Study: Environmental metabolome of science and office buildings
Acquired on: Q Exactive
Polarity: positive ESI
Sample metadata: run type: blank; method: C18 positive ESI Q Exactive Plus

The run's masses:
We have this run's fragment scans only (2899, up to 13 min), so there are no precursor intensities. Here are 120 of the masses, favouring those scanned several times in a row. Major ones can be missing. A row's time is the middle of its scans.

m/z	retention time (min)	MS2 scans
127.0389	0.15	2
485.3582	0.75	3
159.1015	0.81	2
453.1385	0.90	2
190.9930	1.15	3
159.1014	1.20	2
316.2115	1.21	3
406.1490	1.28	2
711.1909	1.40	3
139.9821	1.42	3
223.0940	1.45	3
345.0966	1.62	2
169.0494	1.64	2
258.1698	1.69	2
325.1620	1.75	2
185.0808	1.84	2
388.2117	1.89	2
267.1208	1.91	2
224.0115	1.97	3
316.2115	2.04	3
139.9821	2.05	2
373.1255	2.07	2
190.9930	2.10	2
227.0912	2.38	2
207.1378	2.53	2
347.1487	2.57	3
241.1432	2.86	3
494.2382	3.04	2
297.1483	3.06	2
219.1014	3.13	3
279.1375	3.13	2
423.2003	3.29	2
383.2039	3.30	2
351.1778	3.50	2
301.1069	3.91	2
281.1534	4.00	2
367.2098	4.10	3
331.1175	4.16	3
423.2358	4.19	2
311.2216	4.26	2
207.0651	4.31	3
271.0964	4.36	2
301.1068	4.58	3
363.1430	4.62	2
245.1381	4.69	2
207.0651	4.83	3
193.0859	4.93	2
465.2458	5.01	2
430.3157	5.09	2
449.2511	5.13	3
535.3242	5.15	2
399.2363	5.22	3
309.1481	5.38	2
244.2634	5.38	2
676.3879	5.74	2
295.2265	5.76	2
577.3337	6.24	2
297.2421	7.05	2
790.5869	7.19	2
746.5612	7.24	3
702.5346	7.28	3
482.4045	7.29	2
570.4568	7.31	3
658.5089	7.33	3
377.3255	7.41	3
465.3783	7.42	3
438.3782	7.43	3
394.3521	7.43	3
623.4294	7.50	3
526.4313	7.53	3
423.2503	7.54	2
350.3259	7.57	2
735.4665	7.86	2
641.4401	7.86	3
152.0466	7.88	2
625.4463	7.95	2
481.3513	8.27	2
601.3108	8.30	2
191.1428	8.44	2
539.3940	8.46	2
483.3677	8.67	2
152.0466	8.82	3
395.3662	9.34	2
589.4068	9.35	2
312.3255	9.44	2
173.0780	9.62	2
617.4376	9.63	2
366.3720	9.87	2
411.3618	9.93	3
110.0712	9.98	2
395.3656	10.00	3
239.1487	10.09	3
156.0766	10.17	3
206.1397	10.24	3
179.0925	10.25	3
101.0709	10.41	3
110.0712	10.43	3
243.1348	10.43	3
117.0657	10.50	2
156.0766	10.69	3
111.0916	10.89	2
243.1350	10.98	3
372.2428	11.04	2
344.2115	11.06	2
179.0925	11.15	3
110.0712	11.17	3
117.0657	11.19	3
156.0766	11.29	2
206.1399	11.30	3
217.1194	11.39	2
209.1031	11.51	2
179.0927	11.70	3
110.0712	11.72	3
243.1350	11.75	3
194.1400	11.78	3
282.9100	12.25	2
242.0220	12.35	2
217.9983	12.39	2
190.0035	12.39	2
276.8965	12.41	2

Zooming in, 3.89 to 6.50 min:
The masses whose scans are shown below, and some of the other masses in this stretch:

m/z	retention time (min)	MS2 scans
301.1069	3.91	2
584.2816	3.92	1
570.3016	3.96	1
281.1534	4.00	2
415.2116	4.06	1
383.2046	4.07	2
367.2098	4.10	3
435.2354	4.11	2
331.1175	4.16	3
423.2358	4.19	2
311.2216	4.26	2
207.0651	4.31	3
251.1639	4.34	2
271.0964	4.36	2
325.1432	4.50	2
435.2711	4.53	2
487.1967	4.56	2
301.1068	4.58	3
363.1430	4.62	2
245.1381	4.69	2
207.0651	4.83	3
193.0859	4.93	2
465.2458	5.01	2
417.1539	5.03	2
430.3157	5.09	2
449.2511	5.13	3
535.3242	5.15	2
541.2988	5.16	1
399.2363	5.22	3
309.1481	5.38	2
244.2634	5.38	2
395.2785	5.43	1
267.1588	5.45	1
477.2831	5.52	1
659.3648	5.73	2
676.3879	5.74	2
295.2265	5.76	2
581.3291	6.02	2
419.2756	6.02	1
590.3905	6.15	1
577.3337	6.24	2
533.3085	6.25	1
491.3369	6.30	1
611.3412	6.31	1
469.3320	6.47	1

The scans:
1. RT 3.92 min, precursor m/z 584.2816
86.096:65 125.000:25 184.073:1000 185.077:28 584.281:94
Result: Low-mass fragments fit 86.096 C5H12N+. Tentative formulas, best first: C30H43NNaO9+ 0.18.

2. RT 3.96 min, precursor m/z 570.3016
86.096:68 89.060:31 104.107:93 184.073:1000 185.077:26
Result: Low-mass fragments fit 104.107 C5H14NO+, 86.096 C5H12N+.

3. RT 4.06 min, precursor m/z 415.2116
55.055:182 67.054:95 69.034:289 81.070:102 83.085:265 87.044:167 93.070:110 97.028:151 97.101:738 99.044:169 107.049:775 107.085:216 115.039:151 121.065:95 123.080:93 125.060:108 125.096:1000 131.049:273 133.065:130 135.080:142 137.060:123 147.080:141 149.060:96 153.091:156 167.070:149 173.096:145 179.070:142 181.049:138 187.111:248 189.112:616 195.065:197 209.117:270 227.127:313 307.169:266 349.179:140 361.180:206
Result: C24H31O6+; most likely C24H30O6 as [M+H]+. No structure assigned. Confidence 0.85.
Fragment ions: 55.055 = C4H7+; 67.054 = C5H7+; 69.034 = C4H5O+; 81.070 = C6H9+; 83.085 = C6H11+; 87.044 = C4H7O2+; 93.070 = C7H9+; 97.028 = C5H5O2+; 97.101 = C7H13+; 99.044 = C5H7O2+; 107.049 = C7H7O+; 107.085 = C8H11+; 115.039 = C5H7O3+; 121.065 = C8H9O+; 123.080 = C8H11O+; 125.060 = C7H9O2+; 131.049 = C9H7O+; 133.065 = C9H9O+; 135.080 = C9H11O+; 137.060 = C8H9O2+; 147.080 = C10H11O+; 149.060 = C9H9O2+; 153.091 = C9H13O2+; 167.070 = C9H11O3+; 173.096 = C12H13O+; 179.070 = C10H11O3+; 181.049 = C9H9O4+; 187.111 = C13H15O+; 189.112 = C9H17O4+; 195.065 = C10H11O4+; 209.117 = C12H17O3+; 227.127 = C12H19O4+; 307.169 = C21H23O2+; 349.179 = C23H25O3+; 361.180 = C24H25O3+

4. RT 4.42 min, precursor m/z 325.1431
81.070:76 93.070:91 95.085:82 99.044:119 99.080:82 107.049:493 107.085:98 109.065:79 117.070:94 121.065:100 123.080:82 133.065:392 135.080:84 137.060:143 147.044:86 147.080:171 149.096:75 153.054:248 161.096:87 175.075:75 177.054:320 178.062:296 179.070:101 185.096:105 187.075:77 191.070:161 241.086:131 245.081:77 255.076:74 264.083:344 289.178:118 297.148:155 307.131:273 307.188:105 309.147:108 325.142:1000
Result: Ion formula probably C20H21O4+. Confidence 0.81.
Fragment ions: 81.070 = C6H9+; 93.070 = C7H9+; 95.085 = C7H11+; 99.044 = C5H7O2+; 99.080 = C6H11O+; 107.049 = C7H7O+; 107.085 = C8H11+; 109.065 = C7H9O+; 117.070 = C9H9+; 121.065 = C8H9O+; 123.080 = C8H11O+; 133.065 = C9H9O+; 135.080 = C9H11O+; 137.060 = C8H9O2+; 147.044 = C9H7O2+; 147.080 = C10H11O+; 149.096 = C10H13O+; 153.054 = C8H9O3+; 161.096 = C11H13O+; 175.075 = C11H11O2+; 177.054 = C10H9O3+; 178.062 = C10H10O3+•; 179.070 = C10H11O3+; 185.096 = C13H13O+; 187.075 = C12H11O2+; 191.070 = C11H11O3+; 241.086 = C15H13O3+; 245.081 = C14H13O4+; 297.148 = C19H21O3+; 325.142 = C20H21O4+ (precursor)

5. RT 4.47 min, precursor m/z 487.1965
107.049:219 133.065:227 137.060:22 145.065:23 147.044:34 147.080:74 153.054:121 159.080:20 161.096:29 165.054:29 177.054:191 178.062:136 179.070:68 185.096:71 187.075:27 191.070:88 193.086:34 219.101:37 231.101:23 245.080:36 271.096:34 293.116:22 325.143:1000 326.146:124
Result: Losses from the precursor: C6H10O5 to 325.143. Tentative formulas, best first: C26H31O9+ 0.86. Assuming C26H31O9+: fragments: 325.143 C20H21O4+, 191.070 C11H11O3+, 185.096 C13H13O+, 179.070 C10H11O3+, 177.054 C10H9O3+, 153.054 C8H9O3+, 147.080 C10H11O+, 133.065 C9H9O+, 107.049 C7H7O+.

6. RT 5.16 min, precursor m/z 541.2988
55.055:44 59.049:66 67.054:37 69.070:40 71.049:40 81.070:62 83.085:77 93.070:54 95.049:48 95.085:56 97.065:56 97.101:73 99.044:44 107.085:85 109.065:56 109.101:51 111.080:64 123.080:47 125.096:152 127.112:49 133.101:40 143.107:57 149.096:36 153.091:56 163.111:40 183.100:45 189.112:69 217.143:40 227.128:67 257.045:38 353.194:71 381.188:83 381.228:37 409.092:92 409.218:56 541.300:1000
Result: Low-mass fragments fit 163.111 C11H15O+, 153.091 C9H13O2+, 149.096 C10H13O+, 143.107 C8H15O2+, 133.101 C10H13+, 127.112 C8H15O+, 123.080 C8H11O+, 111.080 C7H11O+, 109.101 C8H13+, 109.065 C7H9O+, 107.085 C8H11+, 99.044 C5H7O2+, 97.101 C7H13+, 97.065 C6H9O+, 95.085 C7H11+, 95.049 C6H7O+, 93.070 C7H9+, 83.085 C6H11+, 81.070 C6H9+, 71.049 C4H7O+, 69.070 C5H9+, 67.054 C5H7+, 59.049 C3H7O+, 55.055 C4H7+.

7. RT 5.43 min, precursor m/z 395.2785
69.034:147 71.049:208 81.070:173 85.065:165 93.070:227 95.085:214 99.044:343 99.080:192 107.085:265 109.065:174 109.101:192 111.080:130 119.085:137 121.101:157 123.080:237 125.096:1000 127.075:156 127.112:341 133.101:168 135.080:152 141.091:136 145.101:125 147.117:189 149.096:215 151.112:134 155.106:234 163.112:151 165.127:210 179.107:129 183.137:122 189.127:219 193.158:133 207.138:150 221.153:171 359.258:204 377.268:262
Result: The ion is C23H39O5+. A better scan would help confirm this. Confidence 0.94.
Fragment ions: 69.034 = C4H5O+; 71.049 = C4H7O+; 81.070 = C6H9+; 85.065 = C5H9O+; 93.070 = C7H9+; 95.085 = C7H11+; 99.044 = C5H7O2+; 99.080 = C6H11O+; 107.085 = C8H11+; 109.065 = C7H9O+; 109.101 = C8H13+; 111.080 = C7H11O+; 119.085 = C9H11+; 121.101 = C9H13+; 123.080 = C8H11O+; 127.075 = C7H11O2+; 127.112 = C8H15O+; 133.101 = C10H13+; 135.080 = C9H11O+; 141.091 = C8H13O2+; 145.101 = C11H13+; 147.117 = C11H15+; 149.096 = C10H13O+; 151.112 = C10H15O+; 155.106 = C9H15O2+; 163.112 = C11H15O+; 165.127 = C11H17O+; 179.107 = C11H15O2+; 183.137 = C11H19O2+; 189.127 = C13H17O+; 193.158 = C13H21O+; 207.138 = C13H19O2+; 221.153 = C14H21O2+; 359.258 = C23H35O3+; 377.268 = C23H37O4+

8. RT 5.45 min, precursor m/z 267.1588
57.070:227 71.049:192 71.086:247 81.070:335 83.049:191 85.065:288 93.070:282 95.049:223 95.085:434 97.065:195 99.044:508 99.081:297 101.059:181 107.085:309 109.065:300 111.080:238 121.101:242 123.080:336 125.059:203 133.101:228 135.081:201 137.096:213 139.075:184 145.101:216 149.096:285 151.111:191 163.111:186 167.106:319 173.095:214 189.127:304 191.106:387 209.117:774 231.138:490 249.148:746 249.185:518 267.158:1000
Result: C15H23O4+; most likely C15H22O4 as [M+H]+. No structure assigned. Confidence 0.78.
Fragment ions: 57.070 = C4H9+; 71.049 = C4H7O+; 71.086 = C5H11+; 81.070 = C6H9+; 83.049 = C5H7O+; 85.065 = C5H9O+; 93.070 = C7H9+; 95.049 = C6H7O+; 95.085 = C7H11+; 97.065 = C6H9O+; 99.044 = C5H7O2+; 99.081 = C6H11O+; 101.059 = C5H9O2+; 107.085 = C8H11+; 109.065 = C7H9O+; 111.080 = C7H11O+; 121.101 = C9H13+; 123.080 = C8H11O+; 125.059 = C7H9O2+; 133.101 = C10H13+; 135.081 = C9H11O+; 137.096 = C9H13O+; 139.075 = C8H11O2+; 145.101 = C11H13+; 149.096 = C10H13O+; 151.111 = C10H15O+; 163.111 = C11H15O+; 167.106 = C10H15O2+; 173.095 = C12H13O+; 189.127 = C13H17O+; 191.106 = C12H15O2+; 209.117 = C12H17O3+; 231.138 = C15H19O2+; 249.148 = C15H21O3+; 267.158 = C15H23O4+ (precursor)

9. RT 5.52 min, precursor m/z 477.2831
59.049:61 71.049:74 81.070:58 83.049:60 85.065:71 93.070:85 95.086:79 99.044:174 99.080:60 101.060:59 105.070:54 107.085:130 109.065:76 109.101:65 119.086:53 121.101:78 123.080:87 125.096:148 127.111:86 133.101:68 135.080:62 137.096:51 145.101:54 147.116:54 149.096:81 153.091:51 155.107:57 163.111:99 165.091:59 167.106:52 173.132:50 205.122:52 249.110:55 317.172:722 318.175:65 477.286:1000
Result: Ion formula probably C27H41O7+. A better scan would help confirm this. Confidence 0.52.
Chance of each structure for C27H40O7 [M+H]+: CCCCOCCOCC(O)COc1ccc(C(C)(C)c2ccc(OCC(O)CO)cc2)cc1 0.32; other 0.68
Fragment ions: 59.049 = C3H7O+; 71.049 = C4H7O+; 81.070 = C6H9+; 83.049 = C5H7O+; 85.065 = C5H9O+; 93.070 = C7H9+; 95.086 = C7H11+; 99.044 = C5H7O2+; 99.080 = C6H11O+; 101.060 = C5H9O2+; 105.070 = C8H9+; 107.085 = C8H11+; 109.065 = C7H9O+; 109.101 = C8H13+; 119.086 = C9H11+; 121.101 = C9H13+; 123.080 = C8H11O+; 127.111 = C8H15O+; 133.101 = C10H13+; 135.080 = C9H11O+; 137.096 = C9H13O+; 145.101 = C11H13+; 147.116 = C11H15+; 149.096 = C10H13O+; 153.091 = C9H13O2+; 155.107 = C9H15O2+; 163.111 = C11H15O+; 165.091 = C10H13O2+; 167.106 = C10H15O2+; 173.132 = C13H17+; 205.122 = C13H17O2+; 477.286 = C27H41O7+ (precursor)

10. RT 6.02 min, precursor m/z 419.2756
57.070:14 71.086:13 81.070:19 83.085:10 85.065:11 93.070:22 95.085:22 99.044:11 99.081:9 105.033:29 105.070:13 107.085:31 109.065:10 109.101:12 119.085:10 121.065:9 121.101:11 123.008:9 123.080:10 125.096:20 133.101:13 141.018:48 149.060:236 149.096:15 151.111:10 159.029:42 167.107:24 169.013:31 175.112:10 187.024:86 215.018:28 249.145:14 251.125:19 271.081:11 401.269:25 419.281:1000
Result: Low-mass fragments fit 159.029 C6H7O5+, 149.096 C10H13O+, 141.018 C6H5O4+, 133.101 C10H13+, 107.085 C8H11+, 105.070 C8H9+, 95.085 C7H11+, 93.070 C7H9+, 81.070 C6H9+, 71.086 C5H11+, 57.070 C4H9+.

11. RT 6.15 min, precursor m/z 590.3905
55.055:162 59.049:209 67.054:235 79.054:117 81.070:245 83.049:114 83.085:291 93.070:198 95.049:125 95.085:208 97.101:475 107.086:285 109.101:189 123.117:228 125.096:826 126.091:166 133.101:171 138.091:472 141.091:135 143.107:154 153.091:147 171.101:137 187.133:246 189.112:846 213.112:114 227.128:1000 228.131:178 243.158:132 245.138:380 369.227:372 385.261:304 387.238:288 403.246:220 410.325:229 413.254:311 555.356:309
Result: Ion formula probably C30H56NO10+. A better scan would help confirm this. Confidence 0.55.
Fragment ions: 55.055 = C4H7+; 59.049 = C3H7O+; 67.054 = C5H7+; 79.054 = C6H7+; 81.070 = C6H9+; 83.049 = C5H7O+; 83.085 = C6H11+; 93.070 = C7H9+; 95.049 = C6H7O+; 95.085 = C7H11+; 97.101 = C7H13+; 107.086 = C8H11+; 109.101 = C8H13+; 123.117 = C9H15+; 126.091 = C7H12NO+; 133.101 = C10H13+; 138.091 = C8H12NO+; 141.091 = C8H13O2+; 143.107 = C8H15O2+; 153.091 = C9H13O2+; 171.101 = C9H15O3+; 187.133 = C10H19O3+; 189.112 = C9H17O4+; 213.112 = C11H17O4+; 227.128 = C12H19O4+; 243.158 = C13H23O4+; 245.138 = C12H21O5+; 369.227 = C20H33O6+; 387.238 = C20H35O7+; 410.325 = C24H44NO4+; 413.254 = C22H37O7+

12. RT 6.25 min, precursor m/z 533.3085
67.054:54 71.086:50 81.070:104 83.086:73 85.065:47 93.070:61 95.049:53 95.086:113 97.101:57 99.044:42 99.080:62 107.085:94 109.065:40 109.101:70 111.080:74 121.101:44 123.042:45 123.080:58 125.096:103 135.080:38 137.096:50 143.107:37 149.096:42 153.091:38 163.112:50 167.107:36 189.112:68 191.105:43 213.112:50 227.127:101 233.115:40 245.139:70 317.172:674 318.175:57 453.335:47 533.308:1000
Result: Tentative formulas, best first: C23H50O11P+ 0.72; C28H46NaO8+ 0.25. If right, neutral C23H49O11P, [M+H]+. Assuming C23H50O11P+: assigned ions: 317.172 C12H30O7P+, 245.139 C12H21O5+, 227.127 C12H19O4+, 213.112 C11H17O4+, 189.112 C9H17O4+, 167.107 C10H15O2+, 163.112 C11H15O+, 153.091 C9H13O2+, 149.096 C10H13O+, 143.107 C8H15O2+, 137.096 C9H13O+, 135.080 C9H11O+, 123.080 C8H11O+, 121.101 C9H13+, 111.080 C7H11O+, 109.101 C8H13+, 109.065 C7H9O+, 107.085 C8H11+, 99.080 C6H11O+, 99.044 C5H7O2+, 97.101 C7H13+, 95.086 C7H11+, 95.049 C6H7O+, 93.070 C7H9+, 85.065 C5H9O+, 83.086 C6H11+, 81.070 C6H9+, 71.086 C5H11+, 67.054 C5H7+.

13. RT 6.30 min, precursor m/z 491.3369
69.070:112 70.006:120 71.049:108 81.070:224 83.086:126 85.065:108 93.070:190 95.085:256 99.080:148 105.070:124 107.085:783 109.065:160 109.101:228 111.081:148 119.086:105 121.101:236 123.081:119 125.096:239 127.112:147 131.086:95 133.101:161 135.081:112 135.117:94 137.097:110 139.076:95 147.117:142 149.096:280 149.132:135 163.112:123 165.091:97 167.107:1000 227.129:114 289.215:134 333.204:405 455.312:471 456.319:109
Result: Ion formula probably C29H47O6+. Confidence 0.81.
Fragment ions: 69.070 = C5H9+; 71.049 = C4H7O+; 81.070 = C6H9+; 83.086 = C6H11+; 85.065 = C5H9O+; 93.070 = C7H9+; 95.085 = C7H11+; 99.080 = C6H11O+; 105.070 = C8H9+; 107.085 = C8H11+; 109.065 = C7H9O+; 109.101 = C8H13+; 111.081 = C7H11O+; 119.086 = C9H11+; 121.101 = C9H13+; 123.081 = C8H11O+; 127.112 = C8H15O+; 131.086 = C10H11+; 133.101 = C10H13+; 135.081 = C9H11O+; 135.117 = C10H15+; 137.097 = C9H13O+; 139.076 = C8H11O2+; 147.117 = C11H15+; 149.096 = C10H13O+; 149.132 = C11H17+; 163.112 = C11H15O+; 165.091 = C10H13O2+; 167.107 = C10H15O2+

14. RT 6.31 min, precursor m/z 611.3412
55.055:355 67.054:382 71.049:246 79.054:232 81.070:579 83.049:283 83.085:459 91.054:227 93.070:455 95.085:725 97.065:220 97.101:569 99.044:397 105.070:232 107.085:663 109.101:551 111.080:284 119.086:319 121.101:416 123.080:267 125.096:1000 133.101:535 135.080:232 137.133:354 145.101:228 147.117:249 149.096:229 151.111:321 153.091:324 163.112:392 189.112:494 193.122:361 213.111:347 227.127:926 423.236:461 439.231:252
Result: Tentative formulas, best first: C32H51O11+ 0.57. If right, neutral C32H50O11, [M+H]+. Assuming C32H51O11+: assigned ions: 439.231 C23H35O8+, 423.236 C23H35O7+, 227.127 C12H19O4+, 213.111 C11H17O4+, 193.122 C12H17O2+, 189.112 C9H17O4+, 163.112 C11H15O+, 153.091 C9H13O2+, 151.111 C10H15O+, 149.096 C10H13O+, 147.117 C11H15+, 145.101 C11H13+, 137.133 C10H17+, 135.080 C9H11O+, 133.101 C10H13+, 123.080 C8H11O+, 121.101 C9H13+, 119.086 C9H11+, 111.080 C7H11O+, 109.101 C8H13+, 107.085 C8H11+, 105.070 C8H9+, 99.044 C5H7O2+, 97.101 C7H13+, 97.065 C6H9O+, 95.085 C7H11+, 93.070 C7H9+, 91.054 C7H7+, 83.085 C6H11+, 83.049 C5H7O+, 81.070 C6H9+, 79.054 C6H7+, 71.049 C4H7O+, 67.054 C5H7+, 55.055 C4H7+.

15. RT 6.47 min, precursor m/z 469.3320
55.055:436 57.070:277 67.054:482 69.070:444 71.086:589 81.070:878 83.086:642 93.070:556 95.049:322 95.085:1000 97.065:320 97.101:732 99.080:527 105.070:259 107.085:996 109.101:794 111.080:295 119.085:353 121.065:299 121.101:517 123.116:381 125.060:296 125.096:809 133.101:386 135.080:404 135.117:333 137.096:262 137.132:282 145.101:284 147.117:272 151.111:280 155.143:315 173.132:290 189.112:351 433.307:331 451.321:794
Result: Losses from the precursor: H2O to 451.321. Tentative formulas, best first: C30H45O4+ 0.85. Assuming C30H45O4+: fragments: 451.321 C30H43O3+, 189.112 C9H17O4+, 173.132 C13H17+, 155.143 C10H19O+, 151.111 C10H15O+, 147.117 C11H15+, 145.101 C11H13+, 137.132 C10H17+, 137.096 C9H13O+, 135.117 C10H15+, 135.080 C9H11O+, 133.101 C10H13+, 125.060 C7H9O2+, 123.116 C9H15+, 121.101 C9H13+, 121.065 C8H9O+, 119.085 C9H11+, 111.080 C7H11O+, 109.101 C8H13+, 107.085 C8H11+, 105.070 C8H9+, 99.080 C6H11O+, 97.101 C7H13+, 97.065 C6H9O+, 95.085 C7H11+, 95.049 C6H7O+, 93.070 C7H9+, 83.086 C6H11+, 81.070 C6H9+, 71.086 C5H11+, 69.070 C5H9+, 67.054 C5H7+, 57.070 C4H9+, 55.055 C4H7+. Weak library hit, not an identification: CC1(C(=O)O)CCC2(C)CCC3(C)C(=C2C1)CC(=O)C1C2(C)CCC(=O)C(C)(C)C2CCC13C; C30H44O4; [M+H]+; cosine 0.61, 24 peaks. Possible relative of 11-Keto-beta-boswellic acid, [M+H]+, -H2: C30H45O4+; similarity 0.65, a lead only.

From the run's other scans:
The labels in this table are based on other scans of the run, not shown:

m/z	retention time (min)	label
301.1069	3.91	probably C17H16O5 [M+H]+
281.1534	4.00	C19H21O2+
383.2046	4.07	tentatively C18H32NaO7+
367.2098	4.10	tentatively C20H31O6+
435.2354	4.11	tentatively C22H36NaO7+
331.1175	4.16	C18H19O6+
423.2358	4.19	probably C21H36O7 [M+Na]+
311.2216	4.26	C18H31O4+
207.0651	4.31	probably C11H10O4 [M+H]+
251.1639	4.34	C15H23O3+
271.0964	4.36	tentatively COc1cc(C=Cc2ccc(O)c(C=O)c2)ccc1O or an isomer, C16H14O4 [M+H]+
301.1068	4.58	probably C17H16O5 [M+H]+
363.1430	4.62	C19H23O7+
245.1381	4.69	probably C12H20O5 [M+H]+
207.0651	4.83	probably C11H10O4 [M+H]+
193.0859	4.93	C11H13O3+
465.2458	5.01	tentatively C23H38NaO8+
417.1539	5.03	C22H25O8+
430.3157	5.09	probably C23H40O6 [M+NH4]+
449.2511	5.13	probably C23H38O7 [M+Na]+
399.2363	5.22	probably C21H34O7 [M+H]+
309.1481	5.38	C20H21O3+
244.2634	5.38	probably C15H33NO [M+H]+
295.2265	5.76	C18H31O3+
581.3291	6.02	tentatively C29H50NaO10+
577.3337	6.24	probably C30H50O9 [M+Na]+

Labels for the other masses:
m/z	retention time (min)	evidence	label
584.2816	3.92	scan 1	not assigned
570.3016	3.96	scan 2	not assigned
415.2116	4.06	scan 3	probably C24H30O6 [M+H]+
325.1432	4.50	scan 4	tentatively C20H21O4+
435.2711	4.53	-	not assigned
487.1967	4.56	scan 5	not assigned
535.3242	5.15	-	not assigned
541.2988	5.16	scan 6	not assigned
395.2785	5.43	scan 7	probably C23H39O5+
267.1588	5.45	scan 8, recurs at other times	probably C15H22O4 [M+H]+ (perhaps background, or a peak's tail)
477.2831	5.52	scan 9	tentatively C27H41O7+
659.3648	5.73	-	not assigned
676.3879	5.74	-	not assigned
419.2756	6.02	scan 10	not assigned
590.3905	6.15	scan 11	tentatively C30H56NO10+
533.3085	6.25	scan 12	not assigned
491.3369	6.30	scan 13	tentatively C29H47O6+
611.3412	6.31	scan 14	not assigned
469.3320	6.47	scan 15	not assigned